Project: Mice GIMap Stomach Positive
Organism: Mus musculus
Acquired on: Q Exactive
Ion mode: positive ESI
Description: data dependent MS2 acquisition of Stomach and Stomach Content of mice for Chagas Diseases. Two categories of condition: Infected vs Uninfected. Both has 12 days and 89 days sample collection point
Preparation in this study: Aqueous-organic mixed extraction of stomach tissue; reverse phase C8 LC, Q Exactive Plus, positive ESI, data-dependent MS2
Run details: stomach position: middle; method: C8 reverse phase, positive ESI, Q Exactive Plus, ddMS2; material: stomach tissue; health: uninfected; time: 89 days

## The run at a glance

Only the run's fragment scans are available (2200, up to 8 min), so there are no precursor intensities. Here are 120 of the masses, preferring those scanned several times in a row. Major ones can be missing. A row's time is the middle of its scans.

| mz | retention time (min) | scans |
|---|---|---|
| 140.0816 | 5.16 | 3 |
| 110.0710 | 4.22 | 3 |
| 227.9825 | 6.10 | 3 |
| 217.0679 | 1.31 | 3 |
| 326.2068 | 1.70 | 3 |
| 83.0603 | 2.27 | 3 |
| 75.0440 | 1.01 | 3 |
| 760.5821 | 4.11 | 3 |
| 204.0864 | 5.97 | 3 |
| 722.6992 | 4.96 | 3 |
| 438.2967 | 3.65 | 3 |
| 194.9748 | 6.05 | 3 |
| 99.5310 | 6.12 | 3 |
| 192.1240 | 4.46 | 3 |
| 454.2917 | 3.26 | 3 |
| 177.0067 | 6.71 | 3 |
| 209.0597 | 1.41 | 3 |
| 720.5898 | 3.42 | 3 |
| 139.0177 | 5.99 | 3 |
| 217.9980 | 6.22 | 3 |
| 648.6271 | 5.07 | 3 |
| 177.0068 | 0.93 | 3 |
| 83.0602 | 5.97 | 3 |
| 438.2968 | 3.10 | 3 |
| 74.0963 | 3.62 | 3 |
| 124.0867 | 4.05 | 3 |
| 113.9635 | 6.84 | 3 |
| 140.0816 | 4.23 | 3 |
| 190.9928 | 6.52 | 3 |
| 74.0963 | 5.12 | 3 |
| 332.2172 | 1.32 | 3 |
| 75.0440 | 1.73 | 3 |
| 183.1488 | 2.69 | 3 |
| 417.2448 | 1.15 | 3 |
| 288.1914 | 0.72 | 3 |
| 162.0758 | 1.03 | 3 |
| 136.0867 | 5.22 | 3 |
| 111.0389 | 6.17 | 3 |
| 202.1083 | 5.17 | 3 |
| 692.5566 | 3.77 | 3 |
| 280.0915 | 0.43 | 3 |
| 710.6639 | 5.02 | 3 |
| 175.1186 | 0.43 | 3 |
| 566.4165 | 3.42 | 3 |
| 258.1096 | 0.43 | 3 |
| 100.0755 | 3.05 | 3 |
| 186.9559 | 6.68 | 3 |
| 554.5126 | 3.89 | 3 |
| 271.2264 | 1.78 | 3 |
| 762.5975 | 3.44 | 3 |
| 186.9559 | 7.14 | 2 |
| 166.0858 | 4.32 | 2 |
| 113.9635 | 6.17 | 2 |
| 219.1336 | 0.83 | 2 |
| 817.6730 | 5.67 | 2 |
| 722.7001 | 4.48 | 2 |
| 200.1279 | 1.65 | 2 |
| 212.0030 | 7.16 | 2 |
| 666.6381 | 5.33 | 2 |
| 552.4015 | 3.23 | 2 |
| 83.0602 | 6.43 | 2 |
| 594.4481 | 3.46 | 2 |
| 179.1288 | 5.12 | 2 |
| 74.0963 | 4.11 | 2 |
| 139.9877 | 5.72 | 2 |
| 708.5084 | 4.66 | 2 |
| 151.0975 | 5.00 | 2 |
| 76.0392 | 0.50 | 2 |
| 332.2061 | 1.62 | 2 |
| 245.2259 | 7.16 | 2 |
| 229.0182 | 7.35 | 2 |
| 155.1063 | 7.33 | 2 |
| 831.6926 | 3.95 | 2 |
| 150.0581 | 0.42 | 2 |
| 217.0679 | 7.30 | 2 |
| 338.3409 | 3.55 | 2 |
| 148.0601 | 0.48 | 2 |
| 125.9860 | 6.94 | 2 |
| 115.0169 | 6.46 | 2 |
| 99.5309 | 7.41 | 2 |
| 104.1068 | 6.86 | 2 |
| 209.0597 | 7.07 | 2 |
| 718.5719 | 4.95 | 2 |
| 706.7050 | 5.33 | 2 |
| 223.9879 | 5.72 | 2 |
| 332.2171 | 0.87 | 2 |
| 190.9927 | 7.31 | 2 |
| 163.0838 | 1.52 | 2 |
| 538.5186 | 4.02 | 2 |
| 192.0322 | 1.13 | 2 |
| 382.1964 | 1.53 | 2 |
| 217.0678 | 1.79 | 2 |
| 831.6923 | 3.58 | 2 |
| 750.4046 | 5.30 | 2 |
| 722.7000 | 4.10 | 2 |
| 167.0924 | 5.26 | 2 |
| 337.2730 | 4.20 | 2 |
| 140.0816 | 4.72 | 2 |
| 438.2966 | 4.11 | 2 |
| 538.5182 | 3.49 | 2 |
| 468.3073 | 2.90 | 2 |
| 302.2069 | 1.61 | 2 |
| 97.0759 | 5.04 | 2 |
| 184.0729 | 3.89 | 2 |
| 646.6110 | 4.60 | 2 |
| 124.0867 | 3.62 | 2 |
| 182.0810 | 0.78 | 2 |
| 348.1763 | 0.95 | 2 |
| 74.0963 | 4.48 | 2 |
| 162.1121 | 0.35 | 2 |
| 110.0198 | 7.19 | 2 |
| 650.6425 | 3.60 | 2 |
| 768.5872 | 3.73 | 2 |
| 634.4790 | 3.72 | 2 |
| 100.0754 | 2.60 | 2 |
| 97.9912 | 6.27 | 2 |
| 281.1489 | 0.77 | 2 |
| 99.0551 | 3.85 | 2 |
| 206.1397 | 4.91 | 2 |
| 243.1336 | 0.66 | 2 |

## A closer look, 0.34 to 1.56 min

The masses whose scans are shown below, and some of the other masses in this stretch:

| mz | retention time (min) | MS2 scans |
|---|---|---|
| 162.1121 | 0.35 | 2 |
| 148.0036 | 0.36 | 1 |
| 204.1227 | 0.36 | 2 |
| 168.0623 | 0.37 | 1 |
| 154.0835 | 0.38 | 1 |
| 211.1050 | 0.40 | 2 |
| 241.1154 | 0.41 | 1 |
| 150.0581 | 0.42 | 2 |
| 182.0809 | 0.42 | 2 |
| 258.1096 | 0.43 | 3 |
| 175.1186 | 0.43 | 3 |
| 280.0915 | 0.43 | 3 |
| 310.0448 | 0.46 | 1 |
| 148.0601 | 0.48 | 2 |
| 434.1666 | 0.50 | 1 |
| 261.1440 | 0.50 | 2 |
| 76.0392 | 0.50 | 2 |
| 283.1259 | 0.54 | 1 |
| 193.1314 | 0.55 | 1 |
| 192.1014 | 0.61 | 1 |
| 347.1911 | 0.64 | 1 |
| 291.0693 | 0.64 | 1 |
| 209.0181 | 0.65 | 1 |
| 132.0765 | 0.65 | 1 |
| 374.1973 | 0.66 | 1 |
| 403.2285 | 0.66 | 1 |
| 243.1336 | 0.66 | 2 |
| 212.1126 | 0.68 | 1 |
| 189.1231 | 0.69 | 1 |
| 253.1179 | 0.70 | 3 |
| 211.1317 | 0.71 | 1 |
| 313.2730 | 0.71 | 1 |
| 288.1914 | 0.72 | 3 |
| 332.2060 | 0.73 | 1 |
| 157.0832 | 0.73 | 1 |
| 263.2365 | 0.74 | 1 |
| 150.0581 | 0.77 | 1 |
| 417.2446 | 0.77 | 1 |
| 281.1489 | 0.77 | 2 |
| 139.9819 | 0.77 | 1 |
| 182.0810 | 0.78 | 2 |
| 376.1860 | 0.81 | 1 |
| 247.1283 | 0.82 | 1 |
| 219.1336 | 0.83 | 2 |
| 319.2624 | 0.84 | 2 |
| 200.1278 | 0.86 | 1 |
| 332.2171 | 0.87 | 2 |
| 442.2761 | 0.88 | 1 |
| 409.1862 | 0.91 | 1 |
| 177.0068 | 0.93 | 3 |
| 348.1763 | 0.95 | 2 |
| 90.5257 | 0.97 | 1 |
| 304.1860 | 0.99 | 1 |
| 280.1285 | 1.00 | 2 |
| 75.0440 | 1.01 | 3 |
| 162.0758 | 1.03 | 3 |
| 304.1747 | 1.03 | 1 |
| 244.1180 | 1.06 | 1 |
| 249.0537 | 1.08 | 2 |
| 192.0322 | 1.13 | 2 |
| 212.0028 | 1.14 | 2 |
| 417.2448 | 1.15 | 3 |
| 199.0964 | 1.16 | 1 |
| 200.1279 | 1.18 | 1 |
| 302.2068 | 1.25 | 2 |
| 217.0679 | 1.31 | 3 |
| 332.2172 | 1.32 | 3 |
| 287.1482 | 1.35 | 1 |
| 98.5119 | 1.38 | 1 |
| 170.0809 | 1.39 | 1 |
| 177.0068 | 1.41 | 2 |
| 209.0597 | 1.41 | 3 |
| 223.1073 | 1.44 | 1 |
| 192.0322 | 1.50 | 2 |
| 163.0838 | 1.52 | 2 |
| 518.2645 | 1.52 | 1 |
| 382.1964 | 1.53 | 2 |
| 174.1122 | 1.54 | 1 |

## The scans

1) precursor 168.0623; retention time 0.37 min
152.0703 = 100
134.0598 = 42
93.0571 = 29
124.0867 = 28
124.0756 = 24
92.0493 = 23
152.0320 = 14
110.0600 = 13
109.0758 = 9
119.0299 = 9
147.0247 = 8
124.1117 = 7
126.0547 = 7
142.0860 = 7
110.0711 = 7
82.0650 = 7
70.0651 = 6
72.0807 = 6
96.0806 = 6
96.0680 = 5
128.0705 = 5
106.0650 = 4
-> Tentative composition C6H11NNaO3+. This ion alone may not settle the call. Much of the strong signal is not assigned to this ion.

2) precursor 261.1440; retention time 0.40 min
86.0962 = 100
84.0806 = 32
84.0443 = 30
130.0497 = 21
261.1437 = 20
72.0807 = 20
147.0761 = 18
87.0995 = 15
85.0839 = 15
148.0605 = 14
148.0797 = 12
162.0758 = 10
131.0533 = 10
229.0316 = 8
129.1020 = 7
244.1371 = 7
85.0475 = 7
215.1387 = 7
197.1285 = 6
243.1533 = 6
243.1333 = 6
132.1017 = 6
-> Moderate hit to Leu-Glu, CC(C)CC(N)C(=O)NC(CCC(=O)O)C(=O)O; C11H20N2O5 as [M+H]+. The formula is firmer than the structure. Compound class: Organic acids and derivatives > Carboxylic acids and derivatives.
Peak assignments: 72.0807 C4H10N+; 84.0443 C4H6NO+; 84.0806 C5H10N+; 86.0962 C5H12N+; 129.1020 C6H13N2O+; 130.0497 C5H8NO3+; 147.0761 C5H11N2O3+; 148.0605 C5H10NO4+; 162.0758 C6H12NO4+ (C5H9NO lost); 215.1387 C10H19N2O3+ (CH2O2 lost); 243.1333 C11H19N2O4+ (H2O lost); 261.1437 precursor

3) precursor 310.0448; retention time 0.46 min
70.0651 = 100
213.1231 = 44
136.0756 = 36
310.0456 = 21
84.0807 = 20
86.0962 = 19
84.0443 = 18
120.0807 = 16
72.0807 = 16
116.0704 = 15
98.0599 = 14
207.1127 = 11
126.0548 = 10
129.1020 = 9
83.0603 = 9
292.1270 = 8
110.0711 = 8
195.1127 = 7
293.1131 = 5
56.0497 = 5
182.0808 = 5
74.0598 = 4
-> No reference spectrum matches. No formula scored well. Fragments with one fitting formula: 129.1020 C6H13N2O+, 126.0548 C6H8NO2+, 116.0704 C5H10NO2+, 110.0711 C5H8N3+, 98.0599 C5H8NO+, 86.0962 C5H12N+, 84.0807 C5H10N+, 84.0443 C4H6NO+, 83.0603 C4H7N2+, 72.0807 C4H10N+, 70.0651 C4H8N+.

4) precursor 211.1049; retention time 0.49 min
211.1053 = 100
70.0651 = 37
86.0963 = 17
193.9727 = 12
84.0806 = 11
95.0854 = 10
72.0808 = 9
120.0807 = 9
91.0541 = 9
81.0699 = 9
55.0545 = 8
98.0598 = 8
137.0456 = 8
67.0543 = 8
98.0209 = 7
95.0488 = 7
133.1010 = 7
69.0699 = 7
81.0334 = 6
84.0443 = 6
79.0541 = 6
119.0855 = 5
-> Tentative composition C8H16N2NaO3+.
Peak assignments: 55.0545 C4H7+; 67.0543 C5H7+; 69.0699 C5H9+; 70.0651 C4H8N+; 72.0808 C4H10N+; 79.0541 C6H7+; 81.0334 C5H5O+; 81.0699 C6H9+; 84.0443 C4H6NO+; 84.0806 C5H10N+; 86.0963 C5H12N+; 91.0541 C7H7+; 95.0488 C6H7O+; 95.0854 C7H11+; 98.0209 C2H5NNaO2+; 98.0598 C5H8NO+; 120.0807 C8H10N+; 211.1053 precursor

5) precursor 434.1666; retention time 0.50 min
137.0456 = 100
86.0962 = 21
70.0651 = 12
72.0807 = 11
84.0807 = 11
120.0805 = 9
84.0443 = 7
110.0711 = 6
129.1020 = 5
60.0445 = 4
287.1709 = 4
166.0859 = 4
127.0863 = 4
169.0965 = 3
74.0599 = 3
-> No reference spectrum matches. Tentative formulas, best first: C19H24N5O7+, score 0.22. Fragments with one fitting formula: 137.0456 C5H5N4O+, 129.1020 C6H13N2O+, 120.0805 C8H10N+, 110.0711 C5H8N3+, 86.0962 C5H12N+, 84.0807 C5H10N+, 84.0443 C4H6NO+, 72.0807 C4H10N+, 70.0651 C4H8N+.

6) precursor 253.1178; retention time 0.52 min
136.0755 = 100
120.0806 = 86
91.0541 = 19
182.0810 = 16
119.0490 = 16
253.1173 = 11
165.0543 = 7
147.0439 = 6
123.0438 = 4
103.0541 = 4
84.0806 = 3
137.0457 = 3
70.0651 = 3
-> Tentatively Ser-phe, NC(CO)C(=O)NC(Cc1ccccc1)C(=O)O or a related isomer (C12H16N2O4, [M+H]+). Likely class: Carboxylic acids and derivatives.
Peak assignments: 91.0541 C7H7+; 119.0490 C8H7O+; 120.0806 C8H10N+; 123.0438 C7H7O2+; 136.0755 C8H10NO+; 147.0439 C9H7O2+; 165.0543 C9H9O3+ (C3H8N2O lost); 182.0810 C9H12NO3+ (C3H5NO lost); 253.1173 precursor

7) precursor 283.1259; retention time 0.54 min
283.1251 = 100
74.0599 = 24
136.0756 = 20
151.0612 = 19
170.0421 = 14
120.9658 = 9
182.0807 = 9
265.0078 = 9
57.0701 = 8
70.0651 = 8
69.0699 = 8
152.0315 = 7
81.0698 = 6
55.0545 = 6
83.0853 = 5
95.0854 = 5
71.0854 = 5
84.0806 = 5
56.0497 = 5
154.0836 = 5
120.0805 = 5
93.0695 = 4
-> Elutes with scan 2, and together they fit one molecule, C11H20N2O5, as [M+H]+ there and [M+Na]+ here. That would make the ion C11H20N2NaO5+.
Peak assignments: 55.0545 C4H7+; 56.0497 C3H6N+; 57.0701 C4H9+; 69.0699 C5H9+; 70.0651 C4H8N+; 71.0854 C5H11+; 74.0599 C3H8NO+; 81.0698 C6H9+; 83.0853 C6H11+; 84.0806 C5H10N+; 93.0695 C7H9+; 95.0854 C7H11+; 120.0805 C8H10N+; 136.0756 C8H10NO+; 152.0315 C5H7NNaO3+; 154.0836 C6H13NNaO2+; 170.0421 C5H9NNaO4+; 182.0807 C9H12NO3+; 283.1251 precursor

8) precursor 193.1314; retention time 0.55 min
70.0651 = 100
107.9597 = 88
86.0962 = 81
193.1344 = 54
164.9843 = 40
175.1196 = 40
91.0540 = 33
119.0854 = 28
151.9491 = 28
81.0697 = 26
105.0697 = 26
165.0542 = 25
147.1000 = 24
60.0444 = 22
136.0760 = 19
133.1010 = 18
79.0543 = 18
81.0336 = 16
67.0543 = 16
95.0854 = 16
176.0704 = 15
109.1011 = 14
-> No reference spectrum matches. No formula scored well. Fragments with one fitting formula: 133.1010 C10H13+, 109.1011 C8H13+, 105.0697 C8H9+, 95.0854 C7H11+, 91.0540 C7H7+, 86.0962 C5H12N+, 81.0697 C6H9+, 70.0651 C4H8N+, 67.0543 C5H7+, 60.0444 C2H6NO+.

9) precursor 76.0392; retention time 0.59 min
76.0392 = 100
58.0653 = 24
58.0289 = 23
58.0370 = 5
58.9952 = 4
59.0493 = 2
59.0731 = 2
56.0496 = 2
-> Composition C2H6NO2+; not identified further.

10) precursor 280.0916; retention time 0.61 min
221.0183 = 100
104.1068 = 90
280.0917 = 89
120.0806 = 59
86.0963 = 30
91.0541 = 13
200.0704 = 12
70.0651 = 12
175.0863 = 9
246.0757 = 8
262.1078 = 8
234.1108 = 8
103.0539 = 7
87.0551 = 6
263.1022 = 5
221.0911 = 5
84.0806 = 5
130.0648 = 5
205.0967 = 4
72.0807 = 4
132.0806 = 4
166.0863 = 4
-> Likely Glycero-3-phosphocholine, C[N+](C)(C)CCOP(=O)([O-])OCC(O)CO (C8H20NO6P, [M+Na]+). Likely class: Glycerophospholipids.
Structure candidates for C8H20NO6P [M+Na]+, most likely first: Glycero-3-phosphocholine, C[N+](C)(C)CCOP(=O)([O-])OCC(O)CO (0.83); beta-glycerylphosphocholine, C[N+](C)(C)CCOP(=O)([O-])OC(CO)CO (0.04); none of these (0.13)
Peak assignments: 70.0651 C4H8N+; 72.0807 C4H10N+; 84.0806 C5H10N+; 86.0963 C5H12N+; 91.0541 C7H7+; 103.0539 C8H7+; 104.1068 C5H14NO+ choline; 120.0806 C8H10N+; 205.0967 C7H19NaO3P+ (CHNO3 lost); 221.0183 C5H11NaO6P+ (C3H9N lost); 221.0911 C7H19NaO4P+ (CHNO2 lost); 280.0917 precursor

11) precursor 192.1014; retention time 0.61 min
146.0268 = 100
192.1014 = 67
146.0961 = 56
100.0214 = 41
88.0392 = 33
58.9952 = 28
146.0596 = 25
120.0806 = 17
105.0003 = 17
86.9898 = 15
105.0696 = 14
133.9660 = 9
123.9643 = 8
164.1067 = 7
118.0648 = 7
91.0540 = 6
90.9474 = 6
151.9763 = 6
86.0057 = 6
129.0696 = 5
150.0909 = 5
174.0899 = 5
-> Tentative composition C11H14NO2+.

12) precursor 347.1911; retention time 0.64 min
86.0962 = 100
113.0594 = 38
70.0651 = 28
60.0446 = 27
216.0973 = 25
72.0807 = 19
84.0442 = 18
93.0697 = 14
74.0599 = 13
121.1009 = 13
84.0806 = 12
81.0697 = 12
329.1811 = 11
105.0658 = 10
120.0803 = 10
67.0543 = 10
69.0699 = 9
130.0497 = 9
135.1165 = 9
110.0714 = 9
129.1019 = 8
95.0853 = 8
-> Tentatively Ser-Gln-Ile, CCC(C)C(NC(=O)C(CCC(N)=O)NC(=O)C(N)CO)C(=O)O or a related isomer (C14H26N4O6, [M+H]+). Likely class: Carboxylic acids and derivatives.
Structure candidates for C14H26N4O6 [M+H]+, most likely first: Ser-Gln-Ile, CCC(C)C(NC(=O)C(CCC(N)=O)NC(=O)C(N)CO)C(=O)O (0.12); Ser-Gln-Leu, CC(C)CC(NC(=O)C(CCC(N)=O)NC(=O)C(N)CO)C(=O)O (0.10); none of these (0.78)
Peak assignments: 60.0446 C2H6NO+; 67.0543 C5H7+; 69.0699 C5H9+; 70.0651 C4H8N+; 72.0807 C4H10N+; 74.0599 C3H8NO+; 81.0697 C6H9+; 84.0442 C4H6NO+; 84.0806 C5H10N+; 86.0962 C5H12N+; 93.0697 C7H9+; 95.0853 C7H11+; 105.0658 C3H9N2O2+; 110.0714 C5H8N3+; 113.0594 C6H9O2+; 120.0803 C8H10N+; 121.1009 C9H13+; 129.1019 C6H13N2O+; 130.0497 C5H8NO3+; 135.1165 C10H15+; 216.0973 C8H14N3O4+; 329.1811 C14H25N4O5+ (H2O lost)

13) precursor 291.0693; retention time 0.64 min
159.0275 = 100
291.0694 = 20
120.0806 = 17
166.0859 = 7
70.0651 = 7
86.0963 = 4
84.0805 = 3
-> Likely Inosine, O=c1nc[nH]c2c1ncn2C1OC(CO)C(O)C1O (C10H12N4O5, [M+Na]+). Likely class: Purine nucleosides.
Structure candidates for C10H12N4O5 [M+Na]+, most likely first: Inosine, O=c1nc[nH]c2c1ncn2C1OC(CO)C(O)C1O (0.83); none of these (0.17)
Peak assignments: 70.0651 C4H8N+; 120.0806 C8H10N+; 159.0275 C5H4N4NaO+; 166.0859 C9H12NO2+; 291.0694 precursor

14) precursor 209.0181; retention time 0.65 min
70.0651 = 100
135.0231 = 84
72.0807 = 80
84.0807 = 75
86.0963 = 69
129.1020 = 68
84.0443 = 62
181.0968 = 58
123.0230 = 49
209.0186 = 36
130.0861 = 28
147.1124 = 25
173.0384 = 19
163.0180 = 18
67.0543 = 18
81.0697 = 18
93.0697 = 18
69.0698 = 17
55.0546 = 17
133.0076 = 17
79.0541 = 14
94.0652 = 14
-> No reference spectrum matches. No formula scored well. Fragments with one fitting formula: 84.0443 C4H6NO+.

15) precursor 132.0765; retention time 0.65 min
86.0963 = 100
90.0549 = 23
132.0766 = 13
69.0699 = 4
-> Composition C4H10N3O2+; not identified further. Much of the strong signal is not assigned to this ion.

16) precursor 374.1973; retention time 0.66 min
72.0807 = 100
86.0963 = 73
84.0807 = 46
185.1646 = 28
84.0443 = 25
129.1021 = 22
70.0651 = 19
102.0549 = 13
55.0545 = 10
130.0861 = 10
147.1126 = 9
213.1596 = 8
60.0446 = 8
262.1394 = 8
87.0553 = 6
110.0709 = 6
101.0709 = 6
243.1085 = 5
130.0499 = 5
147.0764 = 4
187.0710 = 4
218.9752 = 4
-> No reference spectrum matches. No formula scored well. Fragments with one fitting formula: 147.1126 C6H15N2O2+, 130.0861 C6H12NO2+, 129.1021 C6H13N2O+, 110.0709 C5H8N3+, 102.0549 C4H8NO2+, 101.0709 C4H9N2O+, 87.0553 C3H7N2O+, 86.0963 C5H12N+, 84.0807 C5H10N+, 84.0443 C4H6NO+, 72.0807 C4H10N+, 70.0651 C4H8N+, 60.0446 C2H6NO+, 55.0545 C4H7+.

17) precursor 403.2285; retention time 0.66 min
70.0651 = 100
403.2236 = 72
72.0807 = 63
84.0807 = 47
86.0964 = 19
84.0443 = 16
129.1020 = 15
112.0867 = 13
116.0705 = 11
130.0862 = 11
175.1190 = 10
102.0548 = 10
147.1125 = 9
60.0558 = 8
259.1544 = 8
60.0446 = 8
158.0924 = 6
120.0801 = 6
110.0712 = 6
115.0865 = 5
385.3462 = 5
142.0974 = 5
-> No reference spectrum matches. No formula scored well. Fragments with one fitting formula: 158.0924 C6H12N3O2+, 147.1125 C6H15N2O2+, 130.0862 C6H12NO2+, 129.1020 C6H13N2O+, 120.0801 C8H10N+, 116.0705 C5H10NO2+, 115.0865 C5H11N2O+, 112.0867 C5H10N3+, 110.0712 C5H8N3+, 102.0548 C4H8NO2+, 86.0964 C5H12N+, 84.0807 C5H10N+, 84.0443 C4H6NO+, 72.0807 C4H10N+, 70.0651 C4H8N+, 60.0446 C2H6NO+.

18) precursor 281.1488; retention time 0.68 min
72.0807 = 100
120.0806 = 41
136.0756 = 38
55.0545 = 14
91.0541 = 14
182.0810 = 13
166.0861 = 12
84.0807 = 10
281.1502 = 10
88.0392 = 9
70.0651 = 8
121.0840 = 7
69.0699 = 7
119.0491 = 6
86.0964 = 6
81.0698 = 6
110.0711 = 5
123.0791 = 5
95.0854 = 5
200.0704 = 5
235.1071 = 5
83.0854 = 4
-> Likely Val-Tyr, CC(C)C(N)C(=O)NC(Cc1ccc(O)cc1)C(=O)O or a close isomer (C14H20N2O4, [M+H]+). Likely class: Carboxylic acids and derivatives.
Structure candidates for C14H20N2O4 [M+H]+, most likely first: Val-Tyr, CC(C)C(N)C(=O)NC(Cc1ccc(O)cc1)C(=O)O (0.23); CCCC(N)C(=O)NC(Cc1ccc(O)cc1)C(=O)O (0.05); none of these (0.72)
Peak assignments: 55.0545 C4H7+; 69.0699 C5H9+; 70.0651 C4H8N+; 72.0807 C4H10N+; 81.0698 C6H9+; 83.0854 C6H11+; 84.0807 C5H10N+; 86.0964 C5H12N+; 88.0392 C3H6NO2+; 91.0541 C7H7+; 95.0854 C7H11+; 119.0491 C8H7O+; 120.0806 C8H10N+; 136.0756 C8H10NO+; 166.0861 C9H12NO2+; 182.0810 C9H12NO3+ (C5H9NO lost); 200.0704 C12H10NO2+; 235.1071 C12H15N2O3+ (C2H6O lost); 281.1502 precursor

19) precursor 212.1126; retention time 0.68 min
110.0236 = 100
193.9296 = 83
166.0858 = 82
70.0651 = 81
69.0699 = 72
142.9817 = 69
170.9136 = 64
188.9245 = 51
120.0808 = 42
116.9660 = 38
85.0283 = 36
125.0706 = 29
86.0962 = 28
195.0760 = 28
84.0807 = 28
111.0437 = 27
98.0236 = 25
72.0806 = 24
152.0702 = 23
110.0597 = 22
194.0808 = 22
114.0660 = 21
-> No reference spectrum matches. No formula scored well. Fragments with one fitting formula: 125.0706 C6H9N2O+, 114.0660 C4H8N3O+, 72.0806 C4H10N+.

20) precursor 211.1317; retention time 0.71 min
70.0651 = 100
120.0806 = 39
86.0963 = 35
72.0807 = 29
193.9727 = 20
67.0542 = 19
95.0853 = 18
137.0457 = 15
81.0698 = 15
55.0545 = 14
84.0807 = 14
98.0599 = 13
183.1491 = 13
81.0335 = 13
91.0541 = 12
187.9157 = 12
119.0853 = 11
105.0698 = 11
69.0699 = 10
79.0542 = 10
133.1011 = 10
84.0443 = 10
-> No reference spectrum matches. No formula scored well. Fragments with one fitting formula: 137.0457 C5H5N4O+, 133.1011 C10H13+, 119.0853 C9H11+, 105.0698 C8H9+, 95.0853 C7H11+, 91.0541 C7H7+, 86.0963 C5H12N+, 81.0698 C6H9+, 81.0335 C5H5O+, 79.0542 C6H7+, 72.0807 C4H10N+, 69.0699 C5H9+, 67.0542 C5H7+, 55.0545 C4H7+.

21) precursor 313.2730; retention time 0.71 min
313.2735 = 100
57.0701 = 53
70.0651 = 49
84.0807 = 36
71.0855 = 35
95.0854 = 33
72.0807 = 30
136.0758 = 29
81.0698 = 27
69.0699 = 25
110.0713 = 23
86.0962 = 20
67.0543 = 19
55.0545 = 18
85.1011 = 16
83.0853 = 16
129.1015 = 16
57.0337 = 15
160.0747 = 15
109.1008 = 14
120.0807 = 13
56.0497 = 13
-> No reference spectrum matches. No formula scored well. Fragments with one fitting formula: 110.0713 C5H8N3+, 109.1008 C8H13+, 95.0854 C7H11+, 86.0962 C5H12N+, 85.1011 C6H13+, 84.0807 C5H10N+, 83.0853 C6H11+, 81.0698 C6H9+, 72.0807 C4H10N+, 71.0855 C5H11+, 70.0651 C4H8N+, 69.0699 C5H9+, 67.0543 C5H7+, 57.0701 C4H9+, 57.0337 C3H5O+, 56.0497 C3H6N+, 55.0545 C4H7+.

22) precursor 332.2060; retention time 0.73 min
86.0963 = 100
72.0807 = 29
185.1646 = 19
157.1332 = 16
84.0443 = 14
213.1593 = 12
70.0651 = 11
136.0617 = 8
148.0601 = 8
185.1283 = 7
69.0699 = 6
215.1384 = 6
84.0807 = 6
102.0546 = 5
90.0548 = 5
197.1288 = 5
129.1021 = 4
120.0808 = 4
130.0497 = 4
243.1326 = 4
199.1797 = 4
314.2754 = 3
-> Tentative composition C16H30NO6+. This scan alone may not settle the call.
Peak assignments: 69.0699 C5H9+; 70.0651 C4H8N+; 72.0807 C4H10N+; 84.0443 C4H6NO+; 84.0807 C5H10N+; 86.0963 C5H12N+; 90.0548 C3H8NO2+; 102.0546 C4H8NO2+; 120.0808 C8H10N+; 148.0601 C5H10NO4+

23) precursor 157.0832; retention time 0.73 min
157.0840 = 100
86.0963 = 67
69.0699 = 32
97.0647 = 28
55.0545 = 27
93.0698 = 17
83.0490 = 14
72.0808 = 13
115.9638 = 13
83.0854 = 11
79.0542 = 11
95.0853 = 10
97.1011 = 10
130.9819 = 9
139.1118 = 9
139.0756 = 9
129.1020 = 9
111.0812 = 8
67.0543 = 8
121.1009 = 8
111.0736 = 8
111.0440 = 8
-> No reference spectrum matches. No formula scored well. Fragments with one fitting formula: 111.0440 C6H7O2+, 83.0490 C5H7O+.

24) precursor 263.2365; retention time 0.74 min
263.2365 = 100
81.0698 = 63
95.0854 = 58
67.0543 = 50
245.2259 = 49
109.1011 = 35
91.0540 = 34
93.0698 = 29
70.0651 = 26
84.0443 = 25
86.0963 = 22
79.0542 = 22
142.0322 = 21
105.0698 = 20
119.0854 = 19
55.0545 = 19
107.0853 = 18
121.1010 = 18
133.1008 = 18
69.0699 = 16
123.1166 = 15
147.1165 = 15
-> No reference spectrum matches. No formula scored well. Mass differences fit H2O to 245.2259. Fragments with one fitting formula: 147.1165 C11H15+, 133.1008 C10H13+, 123.1166 C9H15+, 121.1010 C9H13+, 119.0854 C9H11+, 109.1011 C8H13+, 107.0853 C8H11+, 105.0698 C8H9+, 95.0854 C7H11+, 93.0698 C7H9+, 91.0540 C7H7+, 81.0698 C6H9+, 79.0542 C6H7+, 69.0699 C5H9+, 67.0543 C5H7+, 55.0545 C4H7+.

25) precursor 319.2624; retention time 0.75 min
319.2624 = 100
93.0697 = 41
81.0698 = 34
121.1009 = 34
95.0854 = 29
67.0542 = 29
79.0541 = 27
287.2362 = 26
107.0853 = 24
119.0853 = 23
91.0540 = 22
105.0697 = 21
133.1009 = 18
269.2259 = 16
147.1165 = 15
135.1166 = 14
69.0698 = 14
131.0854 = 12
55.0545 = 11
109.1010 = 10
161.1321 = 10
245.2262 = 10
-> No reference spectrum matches. No formula scored well. Mass differences fit CH4O to 287.2362. Fragments with one fitting formula: 161.1321 C12H17+, 147.1165 C11H15+, 135.1166 C10H15+, 133.1009 C10H13+, 131.0854 C10H11+, 121.1009 C9H13+, 119.0853 C9H11+, 109.1010 C8H13+, 107.0853 C8H11+, 105.0697 C8H9+, 95.0854 C7H11+, 93.0697 C7H9+, 91.0540 C7H7+, 81.0698 C6H9+, 79.0541 C6H7+, 69.0698 C5H9+, 67.0542 C5H7+, 55.0545 C4H7+.

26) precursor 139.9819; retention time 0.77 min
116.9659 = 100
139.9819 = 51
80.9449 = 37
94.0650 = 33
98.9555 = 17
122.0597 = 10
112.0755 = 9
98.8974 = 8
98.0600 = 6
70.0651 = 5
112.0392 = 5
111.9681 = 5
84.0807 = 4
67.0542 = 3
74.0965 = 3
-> Reads as inorganic or metal-containing ion.

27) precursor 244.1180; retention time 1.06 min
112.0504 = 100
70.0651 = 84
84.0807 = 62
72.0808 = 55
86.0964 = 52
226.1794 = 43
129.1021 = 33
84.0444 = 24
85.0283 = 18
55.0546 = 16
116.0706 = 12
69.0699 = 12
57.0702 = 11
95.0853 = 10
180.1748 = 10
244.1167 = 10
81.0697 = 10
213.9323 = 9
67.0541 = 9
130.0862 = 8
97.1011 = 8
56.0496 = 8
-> Tentative composition C11H18NO5+. This ion alone may not settle the call.
Peak assignments: 55.0546 C4H7+; 56.0496 C3H6N+; 57.0702 C4H9+; 67.0541 C5H7+; 69.0699 C5H9+; 70.0651 C4H8N+; 72.0808 C4H10N+; 81.0697 C6H9+; 84.0444 C4H6NO+; 84.0807 C5H10N+; 85.0283 C4H5O2+; 86.0964 C5H12N+; 95.0853 C7H11+; 97.1011 C7H13+; 116.0706 C5H10NO2+; 130.0862 C6H12NO2+; 244.1167 precursor

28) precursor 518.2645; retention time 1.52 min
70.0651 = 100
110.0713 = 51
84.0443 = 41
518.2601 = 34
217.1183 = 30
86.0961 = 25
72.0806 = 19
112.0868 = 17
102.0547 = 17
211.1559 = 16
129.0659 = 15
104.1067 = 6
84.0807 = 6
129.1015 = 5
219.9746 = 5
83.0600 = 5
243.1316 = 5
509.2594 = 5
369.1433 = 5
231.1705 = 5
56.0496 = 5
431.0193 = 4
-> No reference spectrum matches. Tentative formulas, best first: C30H36N3O5+, score 0.08. Fragments with one fitting formula: 129.1015 C6H13N2O+, 129.0659 C5H9N2O2+, 112.0868 C5H10N3+, 110.0713 C5H8N3+, 104.1067 C5H14NO+, 102.0547 C4H8NO2+, 86.0961 C5H12N+, 84.0807 C5H10N+, 84.0443 C4H6NO+, 83.0600 C4H7N2+, 72.0806 C4H10N+, 70.0651 C4H8N+.

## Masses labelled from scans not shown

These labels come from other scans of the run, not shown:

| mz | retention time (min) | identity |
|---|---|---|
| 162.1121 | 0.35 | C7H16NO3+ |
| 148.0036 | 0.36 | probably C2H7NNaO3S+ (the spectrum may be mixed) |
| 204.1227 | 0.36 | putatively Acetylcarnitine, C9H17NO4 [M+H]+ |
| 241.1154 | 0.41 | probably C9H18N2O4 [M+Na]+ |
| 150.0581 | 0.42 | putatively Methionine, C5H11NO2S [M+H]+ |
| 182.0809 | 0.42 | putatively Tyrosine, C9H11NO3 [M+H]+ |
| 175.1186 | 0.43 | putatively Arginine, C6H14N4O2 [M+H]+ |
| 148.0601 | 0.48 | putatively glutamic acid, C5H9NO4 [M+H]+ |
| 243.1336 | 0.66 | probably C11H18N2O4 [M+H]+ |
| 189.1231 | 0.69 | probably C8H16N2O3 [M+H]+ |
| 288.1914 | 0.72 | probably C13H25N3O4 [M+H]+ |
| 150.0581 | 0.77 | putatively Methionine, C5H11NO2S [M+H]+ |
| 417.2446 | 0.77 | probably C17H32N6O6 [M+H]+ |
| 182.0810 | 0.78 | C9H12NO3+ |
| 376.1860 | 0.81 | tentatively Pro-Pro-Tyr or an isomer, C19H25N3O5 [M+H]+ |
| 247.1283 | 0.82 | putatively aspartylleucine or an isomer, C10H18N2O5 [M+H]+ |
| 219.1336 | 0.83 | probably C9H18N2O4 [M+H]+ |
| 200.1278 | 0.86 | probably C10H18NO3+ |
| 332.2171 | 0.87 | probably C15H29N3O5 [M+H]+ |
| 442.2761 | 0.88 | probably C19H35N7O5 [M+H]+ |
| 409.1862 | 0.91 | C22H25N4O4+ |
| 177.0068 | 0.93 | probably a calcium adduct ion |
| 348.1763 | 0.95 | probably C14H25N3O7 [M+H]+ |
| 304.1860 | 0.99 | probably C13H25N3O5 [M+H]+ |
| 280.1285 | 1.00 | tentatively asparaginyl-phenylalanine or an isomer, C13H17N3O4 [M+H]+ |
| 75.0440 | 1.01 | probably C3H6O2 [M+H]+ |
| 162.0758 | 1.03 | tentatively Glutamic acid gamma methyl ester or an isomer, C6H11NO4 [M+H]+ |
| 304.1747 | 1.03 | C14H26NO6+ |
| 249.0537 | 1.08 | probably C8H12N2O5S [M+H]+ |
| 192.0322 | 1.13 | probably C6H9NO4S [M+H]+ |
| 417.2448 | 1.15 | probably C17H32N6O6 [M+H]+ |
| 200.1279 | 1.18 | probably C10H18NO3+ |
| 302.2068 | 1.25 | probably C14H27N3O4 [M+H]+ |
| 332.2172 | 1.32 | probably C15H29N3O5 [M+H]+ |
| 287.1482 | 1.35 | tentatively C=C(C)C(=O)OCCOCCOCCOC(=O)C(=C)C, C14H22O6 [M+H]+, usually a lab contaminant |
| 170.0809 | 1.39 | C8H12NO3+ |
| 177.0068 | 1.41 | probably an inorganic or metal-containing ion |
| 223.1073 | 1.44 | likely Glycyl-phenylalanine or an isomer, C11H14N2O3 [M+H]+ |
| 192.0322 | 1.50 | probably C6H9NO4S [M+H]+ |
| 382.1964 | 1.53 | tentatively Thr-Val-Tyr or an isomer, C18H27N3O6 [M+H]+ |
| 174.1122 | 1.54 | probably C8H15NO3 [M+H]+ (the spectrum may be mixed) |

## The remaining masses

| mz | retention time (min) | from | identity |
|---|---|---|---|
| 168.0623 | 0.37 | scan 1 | tentatively C6H11NNaO3+ (the spectrum may be mixed) |
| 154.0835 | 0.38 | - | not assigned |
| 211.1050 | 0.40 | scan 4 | tentatively C8H16N2NaO3+ |
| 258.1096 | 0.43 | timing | probably [M+H]+ of the molecule that gives 280.0915 (likely Glycero-3-phosphocholine) |
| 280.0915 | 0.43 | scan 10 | likely Glycero-3-phosphocholine, C8H20NO6P [M+Na]+ |
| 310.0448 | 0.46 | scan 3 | not assigned |
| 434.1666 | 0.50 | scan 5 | not assigned |
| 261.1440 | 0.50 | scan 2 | tentatively Leu-Glu or an isomer, C11H20N2O5 [M+H]+ |
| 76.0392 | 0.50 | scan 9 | probably C2H6NO2+ |
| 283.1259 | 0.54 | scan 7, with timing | probably [M+Na]+ of the molecule that gives 261.1440 (tentatively Leu-Glu or an isomer) |
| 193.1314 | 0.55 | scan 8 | not assigned |
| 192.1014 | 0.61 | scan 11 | tentatively C11H14NO2+ |
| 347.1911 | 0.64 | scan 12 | tentatively Ser-Gln-Ile or an isomer, C14H26N4O6 [M+H]+ |
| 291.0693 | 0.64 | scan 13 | likely Inosine, C10H12N4O5 [M+Na]+ |
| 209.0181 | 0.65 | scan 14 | not assigned |
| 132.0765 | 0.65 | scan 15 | probably C4H10N3O2+ (the spectrum may be mixed) |
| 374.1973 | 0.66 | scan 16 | not assigned |
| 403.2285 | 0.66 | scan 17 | not assigned |
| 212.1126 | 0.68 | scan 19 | not assigned |
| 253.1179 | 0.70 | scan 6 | tentatively Ser-phe or an isomer, C12H16N2O4 [M+H]+ |
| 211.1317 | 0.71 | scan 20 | not assigned |
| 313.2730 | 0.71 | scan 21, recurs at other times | not assigned (perhaps background, or a peak's tail) |
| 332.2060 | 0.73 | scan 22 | tentatively C16H30NO6+ |
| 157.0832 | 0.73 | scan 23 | not assigned |
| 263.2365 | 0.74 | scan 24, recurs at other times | not assigned (perhaps background, or a peak's tail) |
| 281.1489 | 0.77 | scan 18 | likely Val-Tyr or an isomer, C14H20N2O4 [M+H]+ |
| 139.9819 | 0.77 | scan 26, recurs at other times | probably an inorganic or metal-containing ion (perhaps background, or a peak's tail) |
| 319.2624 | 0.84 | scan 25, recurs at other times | not assigned (perhaps background, or a peak's tail) |
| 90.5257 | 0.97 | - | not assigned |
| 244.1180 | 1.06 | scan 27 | tentatively C11H18NO5+ |
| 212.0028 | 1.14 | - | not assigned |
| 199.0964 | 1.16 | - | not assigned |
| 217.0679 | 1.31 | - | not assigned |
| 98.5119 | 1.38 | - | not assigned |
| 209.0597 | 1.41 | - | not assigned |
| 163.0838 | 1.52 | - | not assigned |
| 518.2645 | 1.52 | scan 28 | not assigned |

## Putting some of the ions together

- At 0.43 min, 2 masses probably come from one molecule, likely Glycero-3-phosphocholine (C8H20NO6P): 280.0915 [M+Na]+ and 258.1096 [M+H]+.
- At 0.50 min, 2 masses probably come from one molecule, tentatively Leu-Glu or an isomer (C11H20N2O5): 261.1440 [M+H]+ and 283.1259 [M+Na]+.